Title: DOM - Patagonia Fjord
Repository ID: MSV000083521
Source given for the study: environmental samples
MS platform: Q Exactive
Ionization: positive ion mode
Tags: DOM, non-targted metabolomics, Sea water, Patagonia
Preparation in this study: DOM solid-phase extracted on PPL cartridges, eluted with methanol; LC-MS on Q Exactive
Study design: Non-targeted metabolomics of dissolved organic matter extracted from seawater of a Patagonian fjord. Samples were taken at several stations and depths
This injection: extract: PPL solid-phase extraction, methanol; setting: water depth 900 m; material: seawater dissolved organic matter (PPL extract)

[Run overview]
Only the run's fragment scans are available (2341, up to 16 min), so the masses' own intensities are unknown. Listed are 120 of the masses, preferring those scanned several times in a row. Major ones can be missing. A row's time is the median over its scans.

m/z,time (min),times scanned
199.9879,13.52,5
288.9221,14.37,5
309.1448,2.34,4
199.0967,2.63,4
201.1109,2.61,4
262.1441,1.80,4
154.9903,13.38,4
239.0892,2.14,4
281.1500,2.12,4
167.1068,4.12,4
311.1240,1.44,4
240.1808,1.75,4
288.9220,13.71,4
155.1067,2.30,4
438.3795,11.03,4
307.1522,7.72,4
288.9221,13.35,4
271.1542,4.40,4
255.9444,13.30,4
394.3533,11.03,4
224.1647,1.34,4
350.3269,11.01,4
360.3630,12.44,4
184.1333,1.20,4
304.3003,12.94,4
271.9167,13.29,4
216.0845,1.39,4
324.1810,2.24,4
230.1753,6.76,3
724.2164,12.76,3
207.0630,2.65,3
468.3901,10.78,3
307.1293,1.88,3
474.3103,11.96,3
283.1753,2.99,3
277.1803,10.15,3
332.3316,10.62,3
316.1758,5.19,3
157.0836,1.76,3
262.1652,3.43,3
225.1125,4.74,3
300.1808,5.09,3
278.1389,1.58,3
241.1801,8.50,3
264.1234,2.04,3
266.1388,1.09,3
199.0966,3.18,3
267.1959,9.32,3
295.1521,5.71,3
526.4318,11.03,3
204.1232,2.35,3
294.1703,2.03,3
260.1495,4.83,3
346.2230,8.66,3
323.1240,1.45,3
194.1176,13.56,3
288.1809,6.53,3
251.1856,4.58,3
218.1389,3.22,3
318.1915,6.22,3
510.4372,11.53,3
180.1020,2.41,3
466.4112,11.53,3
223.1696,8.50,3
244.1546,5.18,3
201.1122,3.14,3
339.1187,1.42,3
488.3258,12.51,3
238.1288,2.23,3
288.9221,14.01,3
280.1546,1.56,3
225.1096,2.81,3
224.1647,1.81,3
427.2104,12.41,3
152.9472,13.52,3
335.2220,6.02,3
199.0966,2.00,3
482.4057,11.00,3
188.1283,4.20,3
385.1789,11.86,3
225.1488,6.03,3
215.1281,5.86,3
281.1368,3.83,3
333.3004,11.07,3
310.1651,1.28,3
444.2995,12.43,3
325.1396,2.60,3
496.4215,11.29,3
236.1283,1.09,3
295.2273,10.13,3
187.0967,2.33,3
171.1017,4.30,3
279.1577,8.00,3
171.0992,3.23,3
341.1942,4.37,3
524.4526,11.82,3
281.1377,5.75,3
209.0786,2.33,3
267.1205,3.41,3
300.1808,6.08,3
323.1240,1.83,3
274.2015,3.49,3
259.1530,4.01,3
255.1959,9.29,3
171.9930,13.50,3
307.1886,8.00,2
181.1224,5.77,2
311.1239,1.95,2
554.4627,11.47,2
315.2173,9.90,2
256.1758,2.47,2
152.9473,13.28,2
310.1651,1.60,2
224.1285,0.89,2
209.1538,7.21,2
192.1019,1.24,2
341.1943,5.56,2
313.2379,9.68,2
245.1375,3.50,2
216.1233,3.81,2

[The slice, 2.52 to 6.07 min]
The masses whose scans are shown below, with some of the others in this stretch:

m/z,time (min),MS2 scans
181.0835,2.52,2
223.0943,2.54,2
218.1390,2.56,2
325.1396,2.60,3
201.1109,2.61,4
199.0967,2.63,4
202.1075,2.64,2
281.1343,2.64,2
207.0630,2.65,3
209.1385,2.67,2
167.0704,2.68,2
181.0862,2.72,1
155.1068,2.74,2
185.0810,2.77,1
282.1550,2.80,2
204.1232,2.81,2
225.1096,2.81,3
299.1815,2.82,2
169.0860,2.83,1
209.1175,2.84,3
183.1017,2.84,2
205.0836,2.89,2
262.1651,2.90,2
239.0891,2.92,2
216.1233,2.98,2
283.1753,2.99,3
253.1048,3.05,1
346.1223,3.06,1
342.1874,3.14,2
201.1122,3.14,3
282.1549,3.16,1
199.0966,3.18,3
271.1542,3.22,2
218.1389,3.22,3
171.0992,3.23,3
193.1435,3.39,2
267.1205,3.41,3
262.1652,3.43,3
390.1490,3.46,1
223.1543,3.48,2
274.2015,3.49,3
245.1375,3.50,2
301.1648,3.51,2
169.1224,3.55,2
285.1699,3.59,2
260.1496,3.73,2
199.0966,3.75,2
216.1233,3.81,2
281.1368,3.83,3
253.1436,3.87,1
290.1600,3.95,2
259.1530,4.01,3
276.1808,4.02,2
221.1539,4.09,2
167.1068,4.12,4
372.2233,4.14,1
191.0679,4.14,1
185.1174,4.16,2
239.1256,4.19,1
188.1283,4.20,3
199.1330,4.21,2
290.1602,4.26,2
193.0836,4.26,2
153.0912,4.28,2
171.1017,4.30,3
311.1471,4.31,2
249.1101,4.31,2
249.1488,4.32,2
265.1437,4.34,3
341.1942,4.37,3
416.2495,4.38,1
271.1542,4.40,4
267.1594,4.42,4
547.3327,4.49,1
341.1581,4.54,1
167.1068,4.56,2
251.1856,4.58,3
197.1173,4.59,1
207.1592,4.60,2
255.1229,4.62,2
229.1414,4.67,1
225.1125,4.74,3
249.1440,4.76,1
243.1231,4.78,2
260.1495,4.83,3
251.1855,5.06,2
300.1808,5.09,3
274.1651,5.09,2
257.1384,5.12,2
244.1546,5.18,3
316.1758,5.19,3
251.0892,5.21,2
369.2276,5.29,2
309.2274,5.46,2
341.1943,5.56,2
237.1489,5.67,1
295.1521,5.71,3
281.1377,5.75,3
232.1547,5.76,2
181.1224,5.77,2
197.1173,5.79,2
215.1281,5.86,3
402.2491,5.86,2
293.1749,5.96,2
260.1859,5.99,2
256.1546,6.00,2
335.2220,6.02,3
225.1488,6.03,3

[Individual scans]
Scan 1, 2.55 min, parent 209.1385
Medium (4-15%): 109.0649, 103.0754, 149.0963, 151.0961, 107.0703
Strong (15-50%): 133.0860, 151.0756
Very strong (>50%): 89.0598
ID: Ion C9H21O5+, likely [M+H]+ of C9H20O5; structure open. Estimated probability 0.98. Class: Organooxygen compounds.
Peak formulas, by exact mass:
89.0598 C4H9O2+
103.0754 C5H11O2+
107.0703 C4H11O3+
109.0649 C7H9O+
151.0961 C6H15O4+ loss of C3H6O

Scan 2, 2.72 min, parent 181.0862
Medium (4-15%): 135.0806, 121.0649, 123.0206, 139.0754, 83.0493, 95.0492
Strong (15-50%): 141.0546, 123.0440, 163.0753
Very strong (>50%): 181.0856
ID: Ion formula C10H13O3+; adduct and structure open. Estimated probability 1.00.
Peak formulas, by exact mass:
83.0493 C5H7O+ loss of C5H6O2
95.0492 C6H7O+ loss of C4H6O2
121.0649 C8H9O+ loss of C2H4O2
123.0440 C7H7O2+ loss of C3H6O
139.0754 C8H11O2+ loss of C2H2O
141.0546 C7H9O3+ loss of C3H4
163.0753 C10H11O2+ loss of H2O
181.0856 C10H13O3+ precursor

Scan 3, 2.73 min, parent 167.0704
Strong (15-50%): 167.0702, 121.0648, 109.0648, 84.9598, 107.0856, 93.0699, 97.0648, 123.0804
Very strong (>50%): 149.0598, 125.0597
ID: Ion formula C9H11O3+; adduct and structure open. Estimated probability 1.00.
Peak formulas, by exact mass:
93.0699 C7H9+ loss of C2H2O3
97.0648 C6H9O+ loss of C3H2O2
109.0648 C7H9O+ loss of C2H2O2
121.0648 C8H9O+ loss of CH2O2
125.0597 C7H9O2+ loss of C2H2O
149.0598 C9H9O2+ loss of H2O
167.0702 C9H11O3+ precursor

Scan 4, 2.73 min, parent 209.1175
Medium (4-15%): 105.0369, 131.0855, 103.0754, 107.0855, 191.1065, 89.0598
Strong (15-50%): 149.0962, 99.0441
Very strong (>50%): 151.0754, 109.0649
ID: Ion formula C12H17O3+; adduct and structure open. Estimated probability 1.00.
Peak formulas, by exact mass:
99.0441 C5H7O2+
103.0754 C5H11O2+
107.0855 C8H11+
109.0649 C7H9O+
131.0855 C10H11+ loss of C2H6O3
149.0962 C10H13O+ loss of C2H4O2
151.0754 C9H11O2+ loss of C3H6O
191.1065 C12H15O2+ loss of H2O

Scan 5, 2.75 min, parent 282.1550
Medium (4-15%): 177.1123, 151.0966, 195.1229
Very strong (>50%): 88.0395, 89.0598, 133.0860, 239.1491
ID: Ion formula C11H24NO7+; adduct and structure open. Estimated probability 1.00. Class: Carboxylic acids and derivatives.
Peak formulas, by exact mass:
88.0395 C3H6NO2+
89.0598 C4H9O2+
151.0966 C6H15O4+
177.1123 C8H17O4+
195.1229 C8H19O5+ loss of C3H5NO2
239.1491 C10H23O6+ loss of HNCO

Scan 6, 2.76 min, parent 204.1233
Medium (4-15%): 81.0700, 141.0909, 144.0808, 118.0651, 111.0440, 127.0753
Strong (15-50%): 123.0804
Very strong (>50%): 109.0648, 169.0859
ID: Ion formula C9H18NO4+; adduct and structure open. Estimated probability 1.00. Class: Lactones.
Peak formulas, by exact mass:
81.0700 C6H9+
109.0648 C7H9O+
111.0440 C6H7O2+
127.0753 C7H11O2+ loss of C2H7NO2
141.0909 C8H13O2+ loss of CH5NO2
169.0859 C9H13O3+ loss of H2O + NH3

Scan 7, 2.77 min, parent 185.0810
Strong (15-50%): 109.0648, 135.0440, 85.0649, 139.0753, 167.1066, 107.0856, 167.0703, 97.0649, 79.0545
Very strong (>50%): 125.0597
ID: Ion formula C9H13O4+; adduct and structure open. Estimated probability 1.00.
Peak formulas, by exact mass:
79.0545 C6H7+
85.0649 C5H9O+
97.0649 C6H9O+ loss of C3H4O3
107.0856 C8H11+ loss of CH2O4
109.0648 C7H9O+ loss of C2H4O3
125.0597 C7H9O2+ loss of C2H4O2
135.0440 C8H7O2+
139.0753 C8H11O2+ loss of CH2O2
167.0703 C9H11O3+ loss of H2O

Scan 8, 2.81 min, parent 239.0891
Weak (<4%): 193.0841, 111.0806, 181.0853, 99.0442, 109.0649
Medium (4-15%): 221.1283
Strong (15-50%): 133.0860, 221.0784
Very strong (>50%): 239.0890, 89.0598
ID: Ion C10H16NaO5+, likely [M+Na]+ of C10H16O5; structure open. Estimated probability 0.92.
Peak formulas, by exact mass:
89.0598 C4H9O2+
99.0442 C5H7O2+
109.0649 C7H9O+
111.0806 C7H11O+
181.0853 C10H13O3+
193.0841 C9H14NaO3+ loss of CH2O2
221.0784 C10H14NaO4+ loss of H2O
239.0890 C10H16NaO5+ precursor

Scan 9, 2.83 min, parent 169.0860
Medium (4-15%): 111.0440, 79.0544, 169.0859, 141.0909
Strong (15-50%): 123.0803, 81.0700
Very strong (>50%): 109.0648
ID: Ion formula C9H13O3+; adduct and structure open. Estimated probability 1.00.
Peak formulas, by exact mass:
79.0544 C6H7+ loss of C3H6O3
81.0700 C6H9+ loss of C3H4O3
109.0648 C7H9O+ loss of C2H4O2
111.0440 C6H7O2+ loss of C3H6O
141.0909 C8H13O2+ loss of CO
169.0859 C9H13O3+ precursor

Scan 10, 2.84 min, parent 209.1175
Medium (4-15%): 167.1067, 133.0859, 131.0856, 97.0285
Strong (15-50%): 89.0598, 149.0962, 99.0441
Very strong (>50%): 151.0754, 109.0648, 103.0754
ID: Ion formula C12H17O3+; adduct and structure open. Estimated probability 1.00.
Peak formulas, by exact mass:
97.0285 C5H5O2+
99.0441 C5H7O2+
103.0754 C5H11O2+
109.0648 C7H9O+
131.0856 C10H11+ loss of C2H6O3
149.0962 C10H13O+ loss of C2H4O2
151.0754 C9H11O2+ loss of C3H6O
167.1067 C10H15O2+ loss of C2H2O

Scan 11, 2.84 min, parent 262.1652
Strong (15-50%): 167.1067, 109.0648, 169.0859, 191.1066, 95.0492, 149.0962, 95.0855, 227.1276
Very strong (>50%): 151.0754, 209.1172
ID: Ion C12H24NO5+, likely [M+NH4]+ of C12H20O5; structure open. Estimated probability 0.99.
Peak formulas, by exact mass:
95.0492 C6H7O+
95.0855 C7H11+
109.0648 C7H9O+
149.0962 C10H13O+
151.0754 C9H11O2+
167.1067 C10H15O2+
169.0859 C9H13O3+
191.1066 C12H15O2+
209.1172 C12H17O3+ loss of 2 H2O + NH3
227.1276 C12H19O4+ loss of H2O + NH3

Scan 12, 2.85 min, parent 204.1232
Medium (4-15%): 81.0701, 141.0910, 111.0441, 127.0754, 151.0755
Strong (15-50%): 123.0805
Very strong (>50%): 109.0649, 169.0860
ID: Ion formula C9H18NO4+; adduct and structure open. Estimated probability 1.00. Class: Lactones.
Peak formulas, by exact mass:
81.0701 C6H9+
109.0649 C7H9O+
111.0441 C6H7O2+
127.0754 C7H11O2+ loss of C2H7NO2
141.0910 C8H13O2+ loss of CH5NO2
151.0755 C9H11O2+ loss of 2 H2O + NH3
169.0860 C9H13O3+ loss of H2O + NH3

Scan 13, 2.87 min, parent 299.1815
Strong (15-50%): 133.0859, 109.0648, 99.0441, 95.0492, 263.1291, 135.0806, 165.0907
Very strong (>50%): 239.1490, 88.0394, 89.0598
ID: Ion formula C11H27N2O7+; adduct and structure open. Another ion of the same compound would help confirm this. Estimated probability 0.93.
Peak formulas, by exact mass:
88.0394 C3H6NO2+
89.0598 C4H9O2+
95.0492 C6H7O+
99.0441 C5H7O2+
109.0648 C7H9O+
165.0907 C10H13O2+
239.1490 C10H23O6+ loss of CH4N2O

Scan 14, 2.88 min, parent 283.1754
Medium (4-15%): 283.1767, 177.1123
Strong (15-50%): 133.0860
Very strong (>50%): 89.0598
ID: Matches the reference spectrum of Hexaethylene glycol. Formula C12H26O7, ion [M+H]+, structure O(CCOCCO)CCOCCOCCOCCO.
Peak formulas, by exact mass:
89.0598 C4H9O2+ from *CCOCCO
177.1123 C8H17O4+ from *CCOCCOCCOCCO
283.1767 C12H27O7+ precursor

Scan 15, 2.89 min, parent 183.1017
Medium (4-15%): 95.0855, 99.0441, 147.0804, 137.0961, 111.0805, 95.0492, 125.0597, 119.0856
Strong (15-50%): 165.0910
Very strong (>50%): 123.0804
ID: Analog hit: pantothenic acid | CC(C)(CO)C(O)C(=O)NCCC(=O)O | [M+H-2H2O]+ | delta -0.9952 | +CH -N. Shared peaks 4, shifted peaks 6. That gives C10H15O3+. The scaffold is a hypothesis.
Peak formulas, by exact mass:
95.0492 C6H7O+ loss of C4H8O2
95.0855 C7H11+ loss of C3H4O3
111.0805 C7H11O+ loss of C3H4O2
165.0910 C10H13O2+ loss of H2O

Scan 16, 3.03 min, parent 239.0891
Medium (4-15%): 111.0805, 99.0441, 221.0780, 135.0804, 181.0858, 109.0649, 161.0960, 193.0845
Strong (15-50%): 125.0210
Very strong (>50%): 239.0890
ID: Ion C10H16NaO5+, likely [M+Na]+ of C10H16O5; structure open. Estimated probability 0.77.
Peak formulas, by exact mass:
99.0441 C5H7O2+
109.0649 C7H9O+
111.0805 C7H11O+
125.0210 C4H6NaO3+
181.0858 C10H13O3+
193.0845 C9H14NaO3+ loss of CH2O2
221.0780 C10H14NaO4+ loss of H2O
239.0890 C10H16NaO5+ precursor

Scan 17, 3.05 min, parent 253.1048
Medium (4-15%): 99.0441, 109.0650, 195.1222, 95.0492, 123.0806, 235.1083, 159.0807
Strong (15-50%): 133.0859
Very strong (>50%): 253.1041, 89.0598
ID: Ion formula probably C11H18NaO5+. This spectrum alone may not be enough to confirm it. Estimated probability 0.68.
Peak formulas, by exact mass:
89.0598 C4H9O2+
95.0492 C6H7O+
99.0441 C5H7O2+
109.0650 C7H9O+
159.0807 C11H11O+
253.1041 C11H18NaO5+ precursor

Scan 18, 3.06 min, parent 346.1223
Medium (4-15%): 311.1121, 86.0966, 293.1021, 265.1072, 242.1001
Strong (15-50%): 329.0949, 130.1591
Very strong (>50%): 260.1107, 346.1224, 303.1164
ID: Precursor loses NH3 to 329.0949, HNCO to 303.1164. Candidate ion formulas, none certain: C17H20N3O3S+, score 0.79; C11H21N3NaO8+, score 0.21. The first would be C17H19N3O3S as [M+H]+. Assuming C17H20N3O3S+: fragment formulas: 329.0949 C17H17N2O3S+, 303.1164 C16H19N2O2S+, 260.1107 C15H18NOS+, 242.1001 C15H16NS+, 86.0966 C5H12N+.

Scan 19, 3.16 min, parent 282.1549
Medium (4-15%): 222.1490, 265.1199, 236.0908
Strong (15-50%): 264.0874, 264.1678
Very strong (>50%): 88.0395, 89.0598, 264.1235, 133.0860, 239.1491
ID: [M+H]+ of C11H23NO7; best candidate, uncertain: NC(=O)OCCOCCOCCOCCOCCO. Estimated probability 0.69. Class: Carboxylic acids and derivatives.
Ranked candidates for C11H23NO7 [M+H]+:
0.69 NC(=O)OCCOCCOCCOCCOCCO
0.31 something else
Peak formulas, by exact mass:
88.0395 C3H6NO2+
89.0598 C4H9O2+
239.1491 C10H23O6+ loss of HNCO

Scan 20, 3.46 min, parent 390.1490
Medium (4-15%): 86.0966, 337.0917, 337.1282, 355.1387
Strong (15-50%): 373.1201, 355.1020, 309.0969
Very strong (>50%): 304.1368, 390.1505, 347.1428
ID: Precursor loses HNCO to 347.1428. By mass alone: 86.0966 C5H12N+.

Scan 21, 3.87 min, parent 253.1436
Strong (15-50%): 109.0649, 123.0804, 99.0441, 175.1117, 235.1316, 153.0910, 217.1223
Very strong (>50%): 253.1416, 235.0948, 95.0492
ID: Precursor loses 2 H2O to 217.1223. By mass alone: 109.0649 C7H9O+, 99.0441 C5H7O2+, 95.0492 C6H7O+.

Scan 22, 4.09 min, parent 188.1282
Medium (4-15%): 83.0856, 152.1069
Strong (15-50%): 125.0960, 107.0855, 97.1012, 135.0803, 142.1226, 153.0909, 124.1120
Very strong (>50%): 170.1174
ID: [M+H]+ of C9H17NO3; best candidate, uncertain: 9-amino-9-oxononanoic acid, NC(=O)CCCCCCCC(=O)O. Estimated probability 0.53. Class: Fatty Acyls.
Ranked candidates for C9H17NO3 [M+H]+:
0.53 9-amino-9-oxononanoic acid, NC(=O)CCCCCCCC(=O)O
0.07 8-amino-7-oxononanoic acid, CC(N)C(=O)CCCCCC(=O)O
0.05 8-amino-2-methyl-8-oxooctanoic acid, CC(CCCCCC(N)=O)C(=O)O
0.35 something else
Peak formulas, by exact mass:
83.0856 C6H11+
97.1012 C7H13+ loss of C2H5NO3
107.0855 C8H11+
124.1120 C8H14N+ loss of CH2O2 + H2O
125.0960 C8H13O+ loss of CH5NO2
142.1226 C8H16NO+ loss of CH2O2
152.1069 C9H14NO+ loss of 2 H2O
153.0909 C9H13O2+ loss of H2O + NH3
170.1174 C9H16NO2+ loss of H2O

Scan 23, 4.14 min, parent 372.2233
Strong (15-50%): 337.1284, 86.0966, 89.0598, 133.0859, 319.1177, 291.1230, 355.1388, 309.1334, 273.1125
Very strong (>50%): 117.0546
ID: By mass alone: 117.0546 C5H9O3+, 89.0598 C4H9O2+, 86.0966 C5H12N+. Commonly read as 89.0598 (polyethylene glycol unit), 86.0966 (leucine or isoleucine immonium), though other structures fit.

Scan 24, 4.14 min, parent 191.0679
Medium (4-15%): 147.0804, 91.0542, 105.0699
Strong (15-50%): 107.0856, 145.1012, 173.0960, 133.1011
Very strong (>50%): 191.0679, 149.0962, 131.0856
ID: Ion formula probably C9H12NaO3+. Another ion of the same compound would help confirm this. Much of the strong signal is not assigned to this ion.

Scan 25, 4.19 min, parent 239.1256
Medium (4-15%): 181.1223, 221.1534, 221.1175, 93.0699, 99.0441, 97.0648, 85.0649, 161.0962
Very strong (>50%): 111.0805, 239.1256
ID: Ion C11H20NaO4+, likely [M+Na]+ of C11H20O4; structure open. Another ion of the same compound would help confirm this. Estimated probability 0.71.
Peak formulas, by exact mass:
85.0649 C5H9O+
93.0699 C7H9+
97.0648 C6H9O+
99.0441 C5H7O2+
111.0805 C7H11O+
161.0962 C11H13O+
181.1223 C11H17O2+
239.1256 C11H20NaO4+ precursor

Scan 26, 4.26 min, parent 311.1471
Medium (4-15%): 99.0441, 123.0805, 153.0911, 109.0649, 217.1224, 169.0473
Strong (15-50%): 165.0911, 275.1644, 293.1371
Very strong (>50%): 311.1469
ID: Ion C14H24NaO6+, likely [M+Na]+ of C14H24O6; structure open. This scan alone may not settle the call. Estimated probability 0.84.
Ranked candidates for C14H24O6 [M+Na]+:
0.22 3,10-dihydroxy-4,9-dimethyldodec-6-enedioic acid, CC(CC=CCC(C)C(O)CC(=O)O)C(O)CC(=O)O
0.78 something else
Peak formulas, by exact mass:
99.0441 C5H7O2+
109.0649 C7H9O+
153.0911 C9H13O2+
165.0911 C10H13O2+
169.0473 C6H10NaO4+
217.1224 C14H17O2+
293.1371 C14H22NaO5+ loss of H2O
311.1469 C14H24NaO6+ precursor

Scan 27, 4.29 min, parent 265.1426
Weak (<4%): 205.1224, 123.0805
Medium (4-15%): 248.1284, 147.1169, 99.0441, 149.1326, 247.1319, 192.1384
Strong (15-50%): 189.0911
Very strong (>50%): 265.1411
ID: Precursor loses H2O to 247.1319, C2H4O2 to 205.1224. By mass alone: 149.1326 C11H17+, 147.1169 C11H15+, 99.0441 C5H7O2+.

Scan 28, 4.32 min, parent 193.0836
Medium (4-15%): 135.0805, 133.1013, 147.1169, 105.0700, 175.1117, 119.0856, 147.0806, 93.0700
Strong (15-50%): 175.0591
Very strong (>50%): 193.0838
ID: Ion formula probably C9H14NaO3+. This scan alone may not settle the call.

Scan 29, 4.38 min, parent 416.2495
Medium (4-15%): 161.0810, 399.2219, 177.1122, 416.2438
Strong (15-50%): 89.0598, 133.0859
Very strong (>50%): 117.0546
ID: [M+NH4]+ of C17H34O10; a weak lead is COC(=O)COCCOCCOCCOCCOCCOCCOCCO or something close to it. Estimated probability 0.52.
Ranked candidates for C17H34O10 [M+NH4]+:
0.38 COC(=O)COCCOCCOCCOCCOCCOCCOCCO
0.62 something else
Peak formulas, by exact mass:
89.0598 C4H9O2+
117.0546 C5H9O3+
161.0810 C7H13O4+
177.1122 C8H17O4+
399.2219 C17H35O10+ loss of NH3

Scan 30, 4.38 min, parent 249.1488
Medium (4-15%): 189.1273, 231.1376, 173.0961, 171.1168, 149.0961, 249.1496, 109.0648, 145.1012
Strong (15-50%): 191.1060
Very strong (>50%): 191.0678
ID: Ion formula C15H21O3+; adduct and structure open.

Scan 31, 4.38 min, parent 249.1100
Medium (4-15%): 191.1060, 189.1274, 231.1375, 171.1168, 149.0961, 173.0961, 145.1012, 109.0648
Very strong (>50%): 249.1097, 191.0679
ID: Ion formula probably C12H18NaO4+. Another ion of the same compound would help confirm this. Estimated probability 0.89.
Peak formulas, by exact mass:
109.0648 C7H9O+
145.1012 C11H13+
149.0961 C10H13O+
173.0961 C12H13O+
191.0679 C9H12NaO3+ loss of C3H6O
191.1060 C12H15O2+
249.1097 C12H18NaO4+ precursor

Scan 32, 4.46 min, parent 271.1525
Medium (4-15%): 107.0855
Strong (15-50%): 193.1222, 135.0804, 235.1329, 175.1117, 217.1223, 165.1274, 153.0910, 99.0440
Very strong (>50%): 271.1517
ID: By mass alone: 165.1274 C11H17O+, 107.0855 C8H11+, 99.0440 C5H7O2+.

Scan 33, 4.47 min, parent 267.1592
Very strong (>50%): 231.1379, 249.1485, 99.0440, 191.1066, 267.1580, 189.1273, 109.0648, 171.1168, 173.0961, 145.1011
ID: Ion formula C15H23O4+; adduct and structure open. This scan alone may not settle the call. Estimated probability 0.98.
Peak formulas, by exact mass:
99.0440 C5H7O2+
109.0648 C7H9O+
145.1011 C11H13+
171.1168 C13H15+
173.0961 C12H13O+
189.1273 C13H17O+ loss of C2H6O3
191.1066 C12H15O2+ loss of C3H8O2
231.1379 C15H19O2+ loss of 2 H2O
249.1485 C15H21O3+ loss of H2O
267.1580 C15H23O4+ precursor

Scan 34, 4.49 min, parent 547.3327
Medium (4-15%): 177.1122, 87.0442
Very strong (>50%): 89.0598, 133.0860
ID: Likely dodecaethylene glycol, OCCOCCOCCOCCOCCOCCOCCOCCOCCOCCOCCOCCO (C24H50O13, [M+H]+). Estimated probability 0.83. Class: Organooxygen compounds.
Ranked candidates for C24H50O13 [M+H]+:
0.83 dodecaethylene glycol, OCCOCCOCCOCCOCCOCCOCCOCCOCCOCCOCCOCCO
0.17 something else
Peak formulas, by exact mass:
87.0442 C4H7O2+
89.0598 C4H9O2+ from *CCOCCO
177.1122 C8H17O4+ from *CCOCCOCCOCCO

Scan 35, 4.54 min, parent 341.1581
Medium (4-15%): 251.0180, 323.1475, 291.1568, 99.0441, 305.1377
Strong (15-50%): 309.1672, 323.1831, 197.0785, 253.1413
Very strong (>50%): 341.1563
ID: Ion formula probably C15H26NaO7+. This scan alone may not settle the call.

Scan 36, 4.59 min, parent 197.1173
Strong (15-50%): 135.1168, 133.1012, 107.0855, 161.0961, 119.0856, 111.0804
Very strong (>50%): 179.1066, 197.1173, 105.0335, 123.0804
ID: [M+H]+ of C11H16O3; best candidate, uncertain: Loliolide, CC1(C)CC(O)CC2(C)OC(=O)C=C12. Estimated probability 0.63. Class: Benzofurans.
Ranked candidates for C11H16O3 [M+H]+:
0.63 Loliolide, CC1(C)CC(O)CC2(C)OC(=O)C=C12
0.37 something else
Peak formulas, by exact mass:
105.0335 C7H5O+
107.0855 C8H11+ loss of C3H6O3
111.0804 C7H11O+ loss of C4H6O2
119.0856 C9H11+ loss of C2H6O3
135.1168 C10H15+ loss of CH2O3
161.0961 C11H13O+ loss of 2 H2O
179.1066 C11H15O2+ loss of H2O
197.1173 C11H17O3+ precursor

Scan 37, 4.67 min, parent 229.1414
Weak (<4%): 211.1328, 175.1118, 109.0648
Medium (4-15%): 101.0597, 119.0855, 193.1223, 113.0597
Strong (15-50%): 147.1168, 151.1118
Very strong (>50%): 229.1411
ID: Ion C10H22NaO4+, likely [M+Na]+ of C10H22O4; structure open. Estimated probability 0.92. Class: Organooxygen compounds. Another ion of the same compound would help confirm this.
Peak formulas, by exact mass:
101.0597 C5H9O2+
109.0648 C7H9O+
113.0597 C6H9O2+
119.0855 C9H11+
151.1118 C10H15O+
229.1411 C10H22NaO4+ precursor

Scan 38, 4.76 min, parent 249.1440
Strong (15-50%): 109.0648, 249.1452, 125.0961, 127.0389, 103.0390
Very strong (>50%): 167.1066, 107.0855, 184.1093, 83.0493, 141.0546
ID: Candidate ion formulas, none certain: C10H21N2O5+, score 0.55. Assuming C10H21N2O5+: fragment formulas: 141.0546 C7H9O3+, 127.0389 C6H7O3+, 125.0961 C8H13O+, 109.0648 C7H9O+, 107.0855 C8H11+, 103.0390 C4H7O3+, 83.0493 C5H7O+.

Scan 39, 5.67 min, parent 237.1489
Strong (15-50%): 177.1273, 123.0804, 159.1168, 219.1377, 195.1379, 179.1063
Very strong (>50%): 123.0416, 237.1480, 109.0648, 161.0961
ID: Ion formula C14H21O3+; adduct and structure open. Estimated probability 1.00.
Peak formulas, by exact mass:
109.0648 C7H9O+
159.1168 C12H15+ loss of C2H6O3
161.0961 C11H13O+ loss of C3H8O2
177.1273 C12H17O+ loss of C2H4O2
179.1063 C11H15O2+ loss of C3H6O
195.1379 C12H19O2+ loss of C2H2O
219.1377 C14H19O2+ loss of H2O
237.1480 C14H21O3+ precursor

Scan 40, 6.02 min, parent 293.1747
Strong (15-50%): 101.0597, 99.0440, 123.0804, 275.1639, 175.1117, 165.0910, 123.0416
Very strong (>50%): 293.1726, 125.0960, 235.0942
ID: Ion formula C17H25O4+; adduct and structure open. Estimated probability 0.99.
Peak formulas, by exact mass:
99.0440 C5H7O2+
101.0597 C5H9O2+
125.0960 C8H13O+
165.0910 C10H13O2+
175.1117 C12H15O+
275.1639 C17H23O3+ loss of H2O
293.1726 C17H25O4+ precursor

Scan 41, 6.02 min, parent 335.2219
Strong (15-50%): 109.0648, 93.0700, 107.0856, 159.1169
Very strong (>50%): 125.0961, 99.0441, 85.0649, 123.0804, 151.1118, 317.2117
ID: Ion formula C20H31O4+; adduct and structure open. Estimated probability 1.00.
Peak formulas, by exact mass:
85.0649 C5H9O+
93.0700 C7H9+
99.0441 C5H7O2+
107.0856 C8H11+
109.0648 C7H9O+
125.0961 C8H13O+
151.1118 C10H15O+
159.1169 C12H15+
317.2117 C20H29O3+ loss of H2O

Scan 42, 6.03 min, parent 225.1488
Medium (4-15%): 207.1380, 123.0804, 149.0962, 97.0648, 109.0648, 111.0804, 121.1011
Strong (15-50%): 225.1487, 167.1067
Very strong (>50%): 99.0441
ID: Ion C13H21O3+, likely [M+H]+ of C13H20O3; structure open. Estimated probability 0.88.
Peak formulas, by exact mass:
97.0648 C6H9O+
99.0441 C5H7O2+
109.0648 C7H9O+
111.0804 C7H11O+
149.0962 C10H13O+ loss of C3H8O2
167.1067 C10H15O2+ loss of C3H6O
207.1380 C13H19O2+ loss of H2O
225.1487 C13H21O3+ precursor

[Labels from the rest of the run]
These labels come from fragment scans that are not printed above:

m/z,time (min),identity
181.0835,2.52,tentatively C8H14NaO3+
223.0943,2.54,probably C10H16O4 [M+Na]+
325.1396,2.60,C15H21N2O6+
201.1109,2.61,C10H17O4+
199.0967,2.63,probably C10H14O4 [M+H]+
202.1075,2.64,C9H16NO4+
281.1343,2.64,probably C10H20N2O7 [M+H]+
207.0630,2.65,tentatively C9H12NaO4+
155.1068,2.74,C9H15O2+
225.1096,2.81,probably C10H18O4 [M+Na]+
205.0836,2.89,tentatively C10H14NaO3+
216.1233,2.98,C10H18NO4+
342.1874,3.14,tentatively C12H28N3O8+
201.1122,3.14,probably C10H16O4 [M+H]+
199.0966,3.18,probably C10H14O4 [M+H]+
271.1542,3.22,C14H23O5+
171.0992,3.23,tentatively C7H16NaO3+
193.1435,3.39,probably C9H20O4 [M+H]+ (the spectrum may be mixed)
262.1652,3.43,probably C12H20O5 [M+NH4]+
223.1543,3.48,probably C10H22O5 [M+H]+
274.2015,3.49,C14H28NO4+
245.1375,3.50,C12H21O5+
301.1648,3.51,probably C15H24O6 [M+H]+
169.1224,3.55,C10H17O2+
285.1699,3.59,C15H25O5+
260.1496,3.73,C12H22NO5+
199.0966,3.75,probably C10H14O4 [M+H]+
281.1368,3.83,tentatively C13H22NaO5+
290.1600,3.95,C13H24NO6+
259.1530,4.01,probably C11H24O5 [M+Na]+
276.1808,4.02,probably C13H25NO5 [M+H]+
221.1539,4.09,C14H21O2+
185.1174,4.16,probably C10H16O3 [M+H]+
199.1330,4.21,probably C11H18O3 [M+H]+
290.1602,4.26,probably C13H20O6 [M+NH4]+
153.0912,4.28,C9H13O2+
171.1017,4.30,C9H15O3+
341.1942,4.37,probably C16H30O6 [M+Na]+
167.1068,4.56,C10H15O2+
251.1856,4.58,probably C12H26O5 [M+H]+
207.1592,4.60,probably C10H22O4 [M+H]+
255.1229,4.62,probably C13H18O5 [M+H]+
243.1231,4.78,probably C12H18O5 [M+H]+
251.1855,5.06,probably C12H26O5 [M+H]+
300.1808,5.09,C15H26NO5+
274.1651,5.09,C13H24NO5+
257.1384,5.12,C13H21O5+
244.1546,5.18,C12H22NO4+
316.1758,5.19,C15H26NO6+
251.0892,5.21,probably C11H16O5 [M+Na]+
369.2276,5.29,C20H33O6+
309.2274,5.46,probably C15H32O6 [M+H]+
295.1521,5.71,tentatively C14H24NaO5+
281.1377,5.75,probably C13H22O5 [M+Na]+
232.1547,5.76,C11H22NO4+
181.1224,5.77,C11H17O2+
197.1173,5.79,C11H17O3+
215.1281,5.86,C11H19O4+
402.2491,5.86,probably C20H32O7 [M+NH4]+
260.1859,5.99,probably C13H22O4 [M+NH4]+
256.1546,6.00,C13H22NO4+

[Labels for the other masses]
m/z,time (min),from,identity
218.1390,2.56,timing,probably [M+NH4]+ of the molecule that gives 223.0943 (C10H16O4)
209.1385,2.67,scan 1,probably C9H20O5 [M+H]+
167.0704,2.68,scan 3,C9H11O3+
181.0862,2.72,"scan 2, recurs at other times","C10H13O3+ (perhaps background, or a peak's tail)"
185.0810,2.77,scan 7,C9H13O4+
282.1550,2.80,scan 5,C11H24NO7+
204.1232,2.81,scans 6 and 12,C9H18NO4+
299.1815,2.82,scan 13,probably C11H27N2O7+
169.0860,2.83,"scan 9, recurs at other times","C9H13O3+ (perhaps background, or a peak's tail)"
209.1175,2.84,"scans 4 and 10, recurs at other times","C12H17O3+ (perhaps background, or a peak's tail)"
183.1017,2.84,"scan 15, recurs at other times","C10H15O3+ (perhaps background, or a peak's tail)"
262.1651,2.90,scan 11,probably C12H20O5 [M+NH4]+
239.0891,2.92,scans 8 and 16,probably C10H16O5 [M+Na]+
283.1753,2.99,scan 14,"putatively Hexaethylene glycol, C12H26O7 [M+H]+, usually a lab contaminant"
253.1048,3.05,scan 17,tentatively C11H18NaO5+
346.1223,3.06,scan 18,unknown
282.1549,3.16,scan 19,"tentatively NC(=O)OCCOCCOCCOCCOCCO, C11H23NO7 [M+H]+, usually a lab contaminant"
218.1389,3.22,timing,probably [M+NH4]+ of the molecule that gives 201.1122 (C10H16O4)
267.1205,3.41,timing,probably [M+Na]+ of the molecule that gives 262.1652 (C12H20O5)
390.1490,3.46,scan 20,unknown
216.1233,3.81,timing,probably [M+NH4]+ of the molecule that gives 199.0966 (C10H14O4)
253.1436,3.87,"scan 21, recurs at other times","unknown (perhaps background, or a peak's tail)"
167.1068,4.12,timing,probably [M+H-H2O]+ of the molecule that gives 185.1174 (C10H16O3)
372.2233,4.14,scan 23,unknown
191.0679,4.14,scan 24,tentatively C9H12NaO3+ (the spectrum may be mixed)
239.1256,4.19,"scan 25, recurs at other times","probably C11H20O4 [M+Na]+ (perhaps background, or a peak's tail)"
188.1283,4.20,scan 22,"tentatively 9-amino-9-oxononanoic acid, C9H17NO3 [M+H]+"
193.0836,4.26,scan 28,tentatively C9H14NaO3+
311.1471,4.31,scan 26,probably C14H24O6 [M+Na]+
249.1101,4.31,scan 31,tentatively C12H18NaO4+
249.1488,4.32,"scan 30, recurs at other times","probably C15H21O3+ (perhaps background, or a peak's tail)"
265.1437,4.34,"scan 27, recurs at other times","unknown (perhaps background, or a peak's tail)"
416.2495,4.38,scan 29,"tentatively COC(=O)COCCOCCOCCOCCOCCOCCOCCO or an isomer, C17H34O10 [M+NH4]+, usually a lab contaminant"
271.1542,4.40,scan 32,unknown
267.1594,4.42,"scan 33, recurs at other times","probably C15H23O4+ (perhaps background, or a peak's tail)"
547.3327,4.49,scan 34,"likely dodecaethylene glycol, C24H50O13 [M+H]+, usually a lab contaminant"
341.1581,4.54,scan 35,tentatively C15H26NaO7+
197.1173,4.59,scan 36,"tentatively Loliolide, C11H16O3 [M+H]+"
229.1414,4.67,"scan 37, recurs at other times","probably C10H22O4 [M+Na]+ (perhaps background, or a peak's tail)"
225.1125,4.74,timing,probably [M+H-H2O]+ of the molecule that gives 243.1231 (C12H18O5)
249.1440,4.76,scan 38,unknown
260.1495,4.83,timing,probably [M+NH4]+ of the molecule that gives 243.1231 (C12H18O5)
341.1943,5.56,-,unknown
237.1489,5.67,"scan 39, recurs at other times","C14H21O3+ (perhaps background, or a peak's tail)"
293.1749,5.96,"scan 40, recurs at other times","C17H25O4+ (perhaps background, or a peak's tail)"
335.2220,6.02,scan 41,C20H31O4+
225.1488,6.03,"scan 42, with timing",probably [M+H-H2O]+ of the molecule that gives 260.1859 (C13H22O4)

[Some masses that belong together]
- At 2.54 min, 2 masses probably come from one molecule, C10H16O4: 223.0943 [M+Na]+ and 218.1390 [M+NH4]+.
- At 3.14 min, 2 masses probably come from one molecule, C10H16O4: 201.1122 [M+H]+ and 218.1389 [M+NH4]+.
- At 3.43 min, 2 masses probably come from one molecule, C12H20O5: 262.1652 [M+NH4]+ and 267.1205 [M+Na]+.
- At 3.75 min, 2 masses probably come from one molecule, C10H14O4: 199.0966 [M+H]+ and 216.1233 [M+NH4]+.
- At 4.16 min, 2 masses probably come from one molecule, C10H16O3: 185.1174 [M+H]+ and 167.1068 [M+H-H2O]+.
- At 4.78 min, 3 masses probably come from one molecule, C12H18O5: 243.1231 [M+H]+, 260.1495 [M+NH4]+ and 225.1125 [M+H-H2O]+.
- At 5.99 min, 2 masses probably come from one molecule, C13H22O4: 260.1859 [M+NH4]+ and 225.1488 [M+H-H2O]+.